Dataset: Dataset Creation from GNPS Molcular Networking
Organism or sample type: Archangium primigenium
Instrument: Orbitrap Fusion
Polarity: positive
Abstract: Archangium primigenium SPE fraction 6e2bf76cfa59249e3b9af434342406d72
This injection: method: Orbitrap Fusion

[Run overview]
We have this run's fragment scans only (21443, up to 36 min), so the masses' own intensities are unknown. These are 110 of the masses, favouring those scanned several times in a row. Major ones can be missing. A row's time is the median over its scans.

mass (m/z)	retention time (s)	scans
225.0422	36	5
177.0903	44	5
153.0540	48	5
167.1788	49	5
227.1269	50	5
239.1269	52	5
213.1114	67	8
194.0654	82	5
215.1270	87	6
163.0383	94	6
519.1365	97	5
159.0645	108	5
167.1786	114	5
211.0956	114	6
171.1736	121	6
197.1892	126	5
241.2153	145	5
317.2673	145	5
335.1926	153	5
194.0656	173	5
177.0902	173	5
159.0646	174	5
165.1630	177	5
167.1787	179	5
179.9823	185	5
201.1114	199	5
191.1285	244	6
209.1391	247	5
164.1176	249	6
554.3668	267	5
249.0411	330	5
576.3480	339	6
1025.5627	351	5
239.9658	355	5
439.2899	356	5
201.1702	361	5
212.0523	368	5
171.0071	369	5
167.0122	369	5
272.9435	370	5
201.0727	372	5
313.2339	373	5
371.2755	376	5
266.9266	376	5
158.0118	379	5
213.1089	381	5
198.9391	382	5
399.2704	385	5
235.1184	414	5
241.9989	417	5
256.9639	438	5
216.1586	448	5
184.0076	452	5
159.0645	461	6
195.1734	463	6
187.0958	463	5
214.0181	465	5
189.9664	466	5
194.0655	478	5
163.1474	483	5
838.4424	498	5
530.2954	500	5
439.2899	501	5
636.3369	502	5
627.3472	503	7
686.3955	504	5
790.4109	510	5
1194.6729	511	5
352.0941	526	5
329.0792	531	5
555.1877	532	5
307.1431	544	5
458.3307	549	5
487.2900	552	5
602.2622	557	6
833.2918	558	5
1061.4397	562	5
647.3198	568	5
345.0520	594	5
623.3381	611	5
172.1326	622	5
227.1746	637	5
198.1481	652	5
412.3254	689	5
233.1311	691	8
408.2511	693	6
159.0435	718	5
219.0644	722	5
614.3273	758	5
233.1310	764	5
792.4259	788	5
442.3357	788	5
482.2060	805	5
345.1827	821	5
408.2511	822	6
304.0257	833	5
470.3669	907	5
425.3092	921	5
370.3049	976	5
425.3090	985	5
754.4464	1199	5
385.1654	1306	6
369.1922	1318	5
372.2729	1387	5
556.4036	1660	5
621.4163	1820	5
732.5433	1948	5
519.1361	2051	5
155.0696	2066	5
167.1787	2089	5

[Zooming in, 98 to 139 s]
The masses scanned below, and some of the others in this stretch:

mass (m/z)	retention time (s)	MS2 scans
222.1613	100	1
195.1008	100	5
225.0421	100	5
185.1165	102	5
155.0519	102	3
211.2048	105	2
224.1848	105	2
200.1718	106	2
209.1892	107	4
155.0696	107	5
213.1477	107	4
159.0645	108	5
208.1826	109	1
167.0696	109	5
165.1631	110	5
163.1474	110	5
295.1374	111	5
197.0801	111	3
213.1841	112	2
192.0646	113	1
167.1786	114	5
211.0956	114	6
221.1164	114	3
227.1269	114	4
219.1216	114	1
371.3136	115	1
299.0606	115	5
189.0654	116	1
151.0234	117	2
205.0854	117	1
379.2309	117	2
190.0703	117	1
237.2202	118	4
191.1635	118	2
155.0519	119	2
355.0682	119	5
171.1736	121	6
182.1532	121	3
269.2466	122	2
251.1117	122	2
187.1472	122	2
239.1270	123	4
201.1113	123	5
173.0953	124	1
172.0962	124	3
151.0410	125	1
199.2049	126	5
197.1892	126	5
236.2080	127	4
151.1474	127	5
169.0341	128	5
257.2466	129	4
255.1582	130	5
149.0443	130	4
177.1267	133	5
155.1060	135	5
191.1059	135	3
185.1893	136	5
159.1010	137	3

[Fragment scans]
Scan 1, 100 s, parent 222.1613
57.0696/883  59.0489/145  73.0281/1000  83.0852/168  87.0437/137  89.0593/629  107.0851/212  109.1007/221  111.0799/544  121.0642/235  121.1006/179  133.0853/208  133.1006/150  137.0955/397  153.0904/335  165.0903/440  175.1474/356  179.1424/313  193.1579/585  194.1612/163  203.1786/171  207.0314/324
By mass alone: 165.0903 C10H13O2+, 153.0904 C9H13O2+, 137.0955 C9H13O+, 133.1006 C10H13+, 121.1006 C9H13+, 121.0642 C8H9O+, 111.0799 C7H11O+, 109.1007 C8H13+, 107.0851 C8H11+, 83.0852 C6H11+, 59.0489 C3H7O+, 57.0696 C4H9+.

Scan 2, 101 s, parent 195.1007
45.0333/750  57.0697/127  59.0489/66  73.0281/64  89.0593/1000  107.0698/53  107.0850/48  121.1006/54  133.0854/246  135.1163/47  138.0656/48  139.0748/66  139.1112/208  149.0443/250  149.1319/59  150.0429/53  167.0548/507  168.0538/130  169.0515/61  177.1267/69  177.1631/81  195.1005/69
C11H15O3+; most likely C11H14O3 as [M+H]+. No structure assigned. (p = 0.98).
Annotated peaks:
- 195.1005 precursor
- 139.1112 C9H15O+
- 139.0748 C8H11O2+
- 121.1006 C9H13+
- 107.0850 C8H11+
- 107.0698 C4H11O3+
- 73.0281 C3H5O2+
- 59.0489 C3H7O+
- 57.0697 C4H9+
- 45.0333 C2H5O+

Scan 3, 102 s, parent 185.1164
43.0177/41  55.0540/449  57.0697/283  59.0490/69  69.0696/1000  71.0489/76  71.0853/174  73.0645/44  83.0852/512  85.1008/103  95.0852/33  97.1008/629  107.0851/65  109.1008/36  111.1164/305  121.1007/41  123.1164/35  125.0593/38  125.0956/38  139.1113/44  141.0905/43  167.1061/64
C10H17O3+; most likely C10H16O3 as [M+H]+. No structure assigned. (p = 0.96).
Annotated peaks:
- 167.1061 C10H15O2+
- 141.0905 C8H13O2+
- 139.1113 C9H15O+
- 121.1007 C9H13+
- 111.1164 C8H15+
- 107.0851 C8H11+
- 97.1008 C7H13+
- 85.1008 C6H13+
- 83.0852 C6H11+
- 73.0645 C4H9O+
- 71.0853 C5H11+
- 71.0489 C4H7O+
- 69.0696 C5H9+
- 59.0490 C3H7O+
- 57.0697 C4H9+
- 55.0540 C4H7+
- 43.0177 C2H3O+

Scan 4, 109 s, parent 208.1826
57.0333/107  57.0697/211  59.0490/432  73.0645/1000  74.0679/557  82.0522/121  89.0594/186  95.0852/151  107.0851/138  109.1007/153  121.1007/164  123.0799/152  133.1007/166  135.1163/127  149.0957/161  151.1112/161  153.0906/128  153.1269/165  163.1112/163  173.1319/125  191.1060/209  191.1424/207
By mass alone: 153.1269 C10H17O+, 151.1112 C10H15O+, 135.1163 C10H15+, 57.0697 C4H9+.

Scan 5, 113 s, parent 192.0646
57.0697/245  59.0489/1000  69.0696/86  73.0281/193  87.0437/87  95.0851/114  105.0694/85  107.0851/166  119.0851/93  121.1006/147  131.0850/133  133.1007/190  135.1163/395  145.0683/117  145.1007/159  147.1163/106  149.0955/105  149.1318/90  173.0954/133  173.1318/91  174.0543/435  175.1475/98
Mass differences fit H2O to 174.0543. By mass alone: 105.0694 C8H9+, 95.0851 C7H11+, 87.0437 C4H7O2+, 73.0281 C3H5O2+, 69.0696 C5H9+, 59.0489 C3H7O+, 57.0697 C4H9+.

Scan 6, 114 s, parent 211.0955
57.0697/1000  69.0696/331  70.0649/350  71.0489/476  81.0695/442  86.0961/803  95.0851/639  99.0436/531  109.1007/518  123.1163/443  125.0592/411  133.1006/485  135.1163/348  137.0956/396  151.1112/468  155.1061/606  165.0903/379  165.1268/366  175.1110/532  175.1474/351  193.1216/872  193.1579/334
Mass differences fit CH2O2 to 165.0903, C2H2O3 to 137.0956. By mass alone: 165.0903 C10H13O2+, 155.1061 C9H15O2+, 151.1112 C10H15O+, 137.0956 C9H13O+, 135.1163 C10H15+, 133.1006 C10H13+, 125.0592 C7H9O2+, 123.1163 C9H15+, 109.1007 C8H13+, 99.0436 C5H7O2+, 95.0851 C7H11+, 81.0695 C6H9+, 71.0489 C4H7O+, 70.0649 C4H8N+, 69.0696 C5H9+, 57.0697 C4H9+. Commonly read as 70.0649 (proline immonium), though other structures fit.

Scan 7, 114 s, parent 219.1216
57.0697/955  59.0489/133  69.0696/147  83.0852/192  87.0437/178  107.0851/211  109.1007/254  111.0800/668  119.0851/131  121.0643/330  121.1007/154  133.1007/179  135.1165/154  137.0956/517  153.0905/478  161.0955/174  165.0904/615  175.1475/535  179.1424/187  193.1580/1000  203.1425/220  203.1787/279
Composition C10H19O5+; not identified further. This ion alone may not settle the call. (p = 0.97).
Annotated peaks:
- 165.0904 C10H13O2+
- 153.0905 C9H13O2+
- 137.0956 C9H13O+
- 121.1007 C9H13+
- 121.0643 C8H9O+
- 119.0851 C9H11+
- 111.0800 C7H11O+
- 109.1007 C8H13+
- 107.0851 C8H11+
- 87.0437 C4H7O2+
- 83.0852 C6H11+
- 69.0696 C5H9+
- 59.0489 C3H7O+
- 57.0697 C4H9+

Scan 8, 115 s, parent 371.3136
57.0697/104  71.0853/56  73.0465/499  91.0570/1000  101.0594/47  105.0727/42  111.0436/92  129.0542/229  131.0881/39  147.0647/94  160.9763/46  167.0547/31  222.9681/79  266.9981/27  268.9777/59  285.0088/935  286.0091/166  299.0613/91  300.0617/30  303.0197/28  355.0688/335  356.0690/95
Composition C22H43O4+; not identified further. Much of the strong signal is not assigned to this ion.

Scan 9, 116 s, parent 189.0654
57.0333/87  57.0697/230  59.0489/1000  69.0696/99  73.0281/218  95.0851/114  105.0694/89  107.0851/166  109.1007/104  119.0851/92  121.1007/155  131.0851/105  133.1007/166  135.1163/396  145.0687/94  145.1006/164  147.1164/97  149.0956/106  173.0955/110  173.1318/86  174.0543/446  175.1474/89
By mass alone: 121.1007 C9H13+, 109.1007 C8H13+, 107.0851 C8H11+, 105.0694 C8H9+, 95.0851 C7H11+, 73.0281 C3H5O2+, 69.0696 C5H9+, 59.0489 C3H7O+, 57.0697 C4H9+, 57.0333 C3H5O+.

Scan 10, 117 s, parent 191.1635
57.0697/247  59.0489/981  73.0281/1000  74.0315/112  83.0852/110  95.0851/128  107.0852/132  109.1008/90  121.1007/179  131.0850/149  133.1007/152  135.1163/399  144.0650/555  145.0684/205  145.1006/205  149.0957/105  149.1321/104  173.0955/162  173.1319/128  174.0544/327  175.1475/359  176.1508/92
Tentative composition C10H23O3+.

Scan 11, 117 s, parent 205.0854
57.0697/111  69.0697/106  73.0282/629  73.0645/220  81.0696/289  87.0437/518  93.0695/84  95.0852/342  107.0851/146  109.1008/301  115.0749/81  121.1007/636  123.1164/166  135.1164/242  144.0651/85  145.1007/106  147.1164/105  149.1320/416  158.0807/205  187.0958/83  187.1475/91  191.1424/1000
Tentative composition C12H13O3+. This ion alone may not settle the call.

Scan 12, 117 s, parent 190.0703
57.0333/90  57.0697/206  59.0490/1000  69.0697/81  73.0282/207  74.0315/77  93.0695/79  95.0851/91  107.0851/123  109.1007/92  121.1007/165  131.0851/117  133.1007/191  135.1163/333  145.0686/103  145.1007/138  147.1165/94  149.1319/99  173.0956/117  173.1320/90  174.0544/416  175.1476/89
Tentative composition C7H12NO5+. Much of the strong signal is not assigned to this ion.

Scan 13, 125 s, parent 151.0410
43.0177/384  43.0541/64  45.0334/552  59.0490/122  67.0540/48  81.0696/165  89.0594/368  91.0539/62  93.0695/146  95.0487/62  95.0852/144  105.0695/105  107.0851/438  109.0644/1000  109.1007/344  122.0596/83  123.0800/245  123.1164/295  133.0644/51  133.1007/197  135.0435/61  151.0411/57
By mass alone: 89.0594 C4H9O2+, 59.0490 C3H7O+, 45.0334 C2H5O+, 43.0541 C3H7+, 43.0177 C2H3O+. Commonly read as 89.0594 (polyethylene glycol unit), though other structures fit.

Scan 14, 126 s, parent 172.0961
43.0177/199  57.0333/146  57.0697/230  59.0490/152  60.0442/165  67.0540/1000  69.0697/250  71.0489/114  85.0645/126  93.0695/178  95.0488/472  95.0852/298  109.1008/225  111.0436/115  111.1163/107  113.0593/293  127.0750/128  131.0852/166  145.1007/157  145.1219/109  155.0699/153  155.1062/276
C8H14NO3+; most likely C8H10O3 as [M+NH4]+. No structure assigned. (p = 0.89).
Annotated peaks:
- 155.0699 C8H11O3+
- 127.0750 C7H11O2+
- 113.0593 C6H9O2+
- 111.0436 C6H7O2+
- 95.0852 C7H11+
- 95.0488 C6H7O+
- 93.0695 C7H9+
- 85.0645 C5H9O+
- 71.0489 C4H7O+
- 69.0697 C5H9+
- 67.0540 C5H7+
- 59.0490 C3H7O+
- 57.0697 C4H9+
- 57.0333 C3H5O+
- 43.0177 C2H3O+

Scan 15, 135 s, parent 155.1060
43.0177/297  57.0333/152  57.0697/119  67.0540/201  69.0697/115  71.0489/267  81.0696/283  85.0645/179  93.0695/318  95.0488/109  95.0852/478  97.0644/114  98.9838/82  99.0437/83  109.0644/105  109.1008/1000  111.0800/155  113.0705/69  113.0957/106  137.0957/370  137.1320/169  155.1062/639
Composition C9H15O2+; not identified further. (p = 1.00).
Annotated peaks:
- 155.1062 precursor
- 137.0957 C9H13O+
- 113.0957 C7H13O+
- 111.0800 C7H11O+
- 109.1008 C8H13+
- 109.0644 C7H9O+
- 99.0437 C5H7O2+
- 97.0644 C6H9O+
- 95.0852 C7H11+
- 95.0488 C6H7O+
- 93.0695 C7H9+
- 85.0645 C5H9O+
- 81.0696 C6H9+
- 71.0489 C4H7O+
- 69.0697 C5H9+
- 67.0540 C5H7+
- 57.0697 C4H9+
- 57.0333 C3H5O+
- 43.0177 C2H3O+

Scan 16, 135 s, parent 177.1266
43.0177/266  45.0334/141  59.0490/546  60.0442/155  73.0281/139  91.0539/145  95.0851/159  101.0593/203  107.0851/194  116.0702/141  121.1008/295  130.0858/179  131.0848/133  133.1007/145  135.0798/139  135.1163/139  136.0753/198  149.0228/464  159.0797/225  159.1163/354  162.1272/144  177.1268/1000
C12H17O+; most likely C12H16O as [M+H]+. No structure assigned. (p = 0.75).
Annotated peaks:
- 177.1268 precursor
- 159.1163 C12H15+
- 135.1163 C10H15+
- 135.0798 C9H11O+
- 133.1007 C10H13+
- 131.0848 C10H11+
- 121.1008 C9H13+
- 107.0851 C8H11+
- 95.0851 C7H11+
- 91.0539 C7H7+
- 59.0490 C3H7O+
- 45.0334 C2H5O+
- 43.0177 C2H3O+

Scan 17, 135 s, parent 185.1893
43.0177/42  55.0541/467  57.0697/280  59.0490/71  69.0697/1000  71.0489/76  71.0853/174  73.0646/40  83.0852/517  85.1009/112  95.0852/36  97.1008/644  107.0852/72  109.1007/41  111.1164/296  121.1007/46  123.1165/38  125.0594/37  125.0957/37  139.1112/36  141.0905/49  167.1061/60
C12H25O+; most likely C12H24O as [M+H]+. No structure assigned. (p = 0.97).
Annotated peaks:
- 111.1164 C8H15+
- 97.1008 C7H13+
- 85.1009 C6H13+
- 83.0852 C6H11+
- 73.0646 C4H9O+
- 71.0853 C5H11+
- 71.0489 C4H7O+
- 69.0697 C5H9+
- 59.0490 C3H7O+
- 57.0697 C4H9+
- 55.0541 C4H7+
- 43.0177 C2H3O+

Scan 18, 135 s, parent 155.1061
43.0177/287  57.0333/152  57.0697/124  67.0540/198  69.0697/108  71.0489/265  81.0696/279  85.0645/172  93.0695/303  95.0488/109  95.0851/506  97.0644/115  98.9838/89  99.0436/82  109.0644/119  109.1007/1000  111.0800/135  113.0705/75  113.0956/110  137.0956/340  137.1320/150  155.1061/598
Composition C9H15O2+; not identified further. (p = 1.00).
Annotated peaks:
- 155.1061 precursor
- 137.0956 C9H13O+
- 113.0956 C7H13O+
- 111.0800 C7H11O+
- 109.1007 C8H13+
- 109.0644 C7H9O+
- 99.0436 C5H7O2+
- 97.0644 C6H9O+
- 95.0851 C7H11+
- 95.0488 C6H7O+
- 93.0695 C7H9+
- 85.0645 C5H9O+
- 81.0696 C6H9+
- 71.0489 C4H7O+
- 69.0697 C5H9+
- 67.0540 C5H7+
- 57.0697 C4H9+
- 57.0333 C3H5O+
- 43.0177 C2H3O+

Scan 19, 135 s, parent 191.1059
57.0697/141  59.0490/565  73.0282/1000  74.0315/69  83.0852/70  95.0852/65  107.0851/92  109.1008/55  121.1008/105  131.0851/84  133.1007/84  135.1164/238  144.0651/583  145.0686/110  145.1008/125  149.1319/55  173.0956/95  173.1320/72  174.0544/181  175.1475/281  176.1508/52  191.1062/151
Composition C12H15O2+; not identified further. (p = 0.99).
Annotated peaks:
- 191.1062 precursor
- 173.0956 C12H13O+
- 145.1008 C11H13+
- 135.1164 C10H15+
- 133.1007 C10H13+
- 131.0851 C10H11+
- 121.1008 C9H13+
- 109.1008 C8H13+
- 107.0851 C8H11+
- 95.0852 C7H11+
- 83.0852 C6H11+
- 73.0282 C3H5O2+
- 59.0490 C3H7O+
- 57.0697 C4H9+

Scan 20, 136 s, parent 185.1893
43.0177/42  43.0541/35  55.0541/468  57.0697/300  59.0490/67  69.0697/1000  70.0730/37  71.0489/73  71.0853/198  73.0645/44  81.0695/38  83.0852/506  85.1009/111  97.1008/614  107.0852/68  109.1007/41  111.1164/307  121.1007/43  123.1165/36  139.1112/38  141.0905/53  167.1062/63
C12H25O+; most likely C12H24O as [M+H]+. No structure assigned. (p = 0.97).
Annotated peaks:
- 111.1164 C8H15+
- 97.1008 C7H13+
- 85.1009 C6H13+
- 83.0852 C6H11+
- 73.0645 C4H9O+
- 71.0853 C5H11+
- 71.0489 C4H7O+
- 69.0697 C5H9+
- 59.0490 C3H7O+
- 57.0697 C4H9+
- 55.0541 C4H7+
- 43.0177 C2H3O+

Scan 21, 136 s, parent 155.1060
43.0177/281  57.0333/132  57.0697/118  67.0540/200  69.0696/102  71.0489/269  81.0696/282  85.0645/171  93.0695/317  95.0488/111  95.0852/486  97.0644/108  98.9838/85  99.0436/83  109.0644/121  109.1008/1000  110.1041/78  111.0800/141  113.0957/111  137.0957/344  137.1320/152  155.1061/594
Composition C9H15O2+; not identified further. (p = 1.00).
Annotated peaks:
- 155.1061 precursor
- 137.0957 C9H13O+
- 113.0957 C7H13O+
- 111.0800 C7H11O+
- 109.1008 C8H13+
- 109.0644 C7H9O+
- 99.0436 C5H7O2+
- 97.0644 C6H9O+
- 95.0852 C7H11+
- 95.0488 C6H7O+
- 93.0695 C7H9+
- 85.0645 C5H9O+
- 81.0696 C6H9+
- 71.0489 C4H7O+
- 69.0696 C5H9+
- 67.0540 C5H7+
- 57.0697 C4H9+
- 57.0333 C3H5O+
- 43.0177 C2H3O+

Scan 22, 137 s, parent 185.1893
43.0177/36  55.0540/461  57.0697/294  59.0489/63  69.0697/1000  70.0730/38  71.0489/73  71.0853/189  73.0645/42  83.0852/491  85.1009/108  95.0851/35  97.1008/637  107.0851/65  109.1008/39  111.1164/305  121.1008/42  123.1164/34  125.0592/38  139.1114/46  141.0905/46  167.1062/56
C12H25O+; most likely C12H24O as [M+H]+. No structure assigned. (p = 0.97).
Annotated peaks:
- 111.1164 C8H15+
- 97.1008 C7H13+
- 85.1009 C6H13+
- 83.0852 C6H11+
- 73.0645 C4H9O+
- 71.0853 C5H11+
- 71.0489 C4H7O+
- 69.0697 C5H9+
- 59.0489 C3H7O+
- 57.0697 C4H9+
- 55.0540 C4H7+

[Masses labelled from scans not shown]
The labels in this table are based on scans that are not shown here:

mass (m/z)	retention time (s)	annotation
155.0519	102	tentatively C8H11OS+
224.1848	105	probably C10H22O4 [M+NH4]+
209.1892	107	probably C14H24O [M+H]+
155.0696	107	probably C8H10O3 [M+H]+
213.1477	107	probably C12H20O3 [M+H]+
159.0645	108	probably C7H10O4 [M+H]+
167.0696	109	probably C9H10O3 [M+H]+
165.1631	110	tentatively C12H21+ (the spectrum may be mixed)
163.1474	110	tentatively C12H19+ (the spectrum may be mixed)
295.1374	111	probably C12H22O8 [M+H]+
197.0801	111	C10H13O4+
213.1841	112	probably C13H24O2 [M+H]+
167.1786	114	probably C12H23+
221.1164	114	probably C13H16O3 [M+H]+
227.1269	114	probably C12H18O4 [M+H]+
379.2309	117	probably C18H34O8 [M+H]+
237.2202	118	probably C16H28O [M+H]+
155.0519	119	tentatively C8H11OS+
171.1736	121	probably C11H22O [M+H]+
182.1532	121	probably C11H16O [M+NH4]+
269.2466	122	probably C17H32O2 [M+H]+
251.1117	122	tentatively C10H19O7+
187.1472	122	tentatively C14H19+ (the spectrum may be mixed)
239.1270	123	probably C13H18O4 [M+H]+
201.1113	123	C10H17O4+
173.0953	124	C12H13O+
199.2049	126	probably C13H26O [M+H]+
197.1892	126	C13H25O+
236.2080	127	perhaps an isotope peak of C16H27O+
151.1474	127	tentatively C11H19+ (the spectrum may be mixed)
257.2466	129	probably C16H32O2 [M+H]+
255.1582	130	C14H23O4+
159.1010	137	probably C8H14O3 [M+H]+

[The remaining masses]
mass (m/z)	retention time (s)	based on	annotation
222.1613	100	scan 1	not assigned
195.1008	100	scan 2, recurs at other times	probably C11H14O3 [M+H]+ (perhaps background, or a peak's tail)
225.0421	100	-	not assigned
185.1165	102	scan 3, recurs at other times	probably C10H16O3 [M+H]+ (perhaps background, or a peak's tail)
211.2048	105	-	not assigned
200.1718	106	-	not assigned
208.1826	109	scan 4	not assigned
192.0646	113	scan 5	not assigned
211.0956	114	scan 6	not assigned
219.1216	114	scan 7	probably C10H19O5+
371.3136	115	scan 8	probably C22H43O4+ (the spectrum may be mixed)
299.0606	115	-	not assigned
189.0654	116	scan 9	not assigned
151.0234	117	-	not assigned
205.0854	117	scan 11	tentatively C12H13O3+
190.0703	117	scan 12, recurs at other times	tentatively C7H12NO5+ (the spectrum may be mixed) (perhaps background, or a peak's tail)
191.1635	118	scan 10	tentatively C10H23O3+
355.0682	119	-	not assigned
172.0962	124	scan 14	probably C8H10O3 [M+NH4]+
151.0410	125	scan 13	not assigned
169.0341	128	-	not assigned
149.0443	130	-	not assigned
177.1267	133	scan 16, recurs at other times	probably C12H16O [M+H]+ (perhaps background, or a peak's tail)
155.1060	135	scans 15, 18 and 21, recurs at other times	C9H15O2+ (perhaps background, or a peak's tail)
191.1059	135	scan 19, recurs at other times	C12H15O2+ (perhaps background, or a peak's tail)
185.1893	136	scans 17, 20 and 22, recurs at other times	probably C12H24O [M+H]+ (perhaps background, or a peak's tail)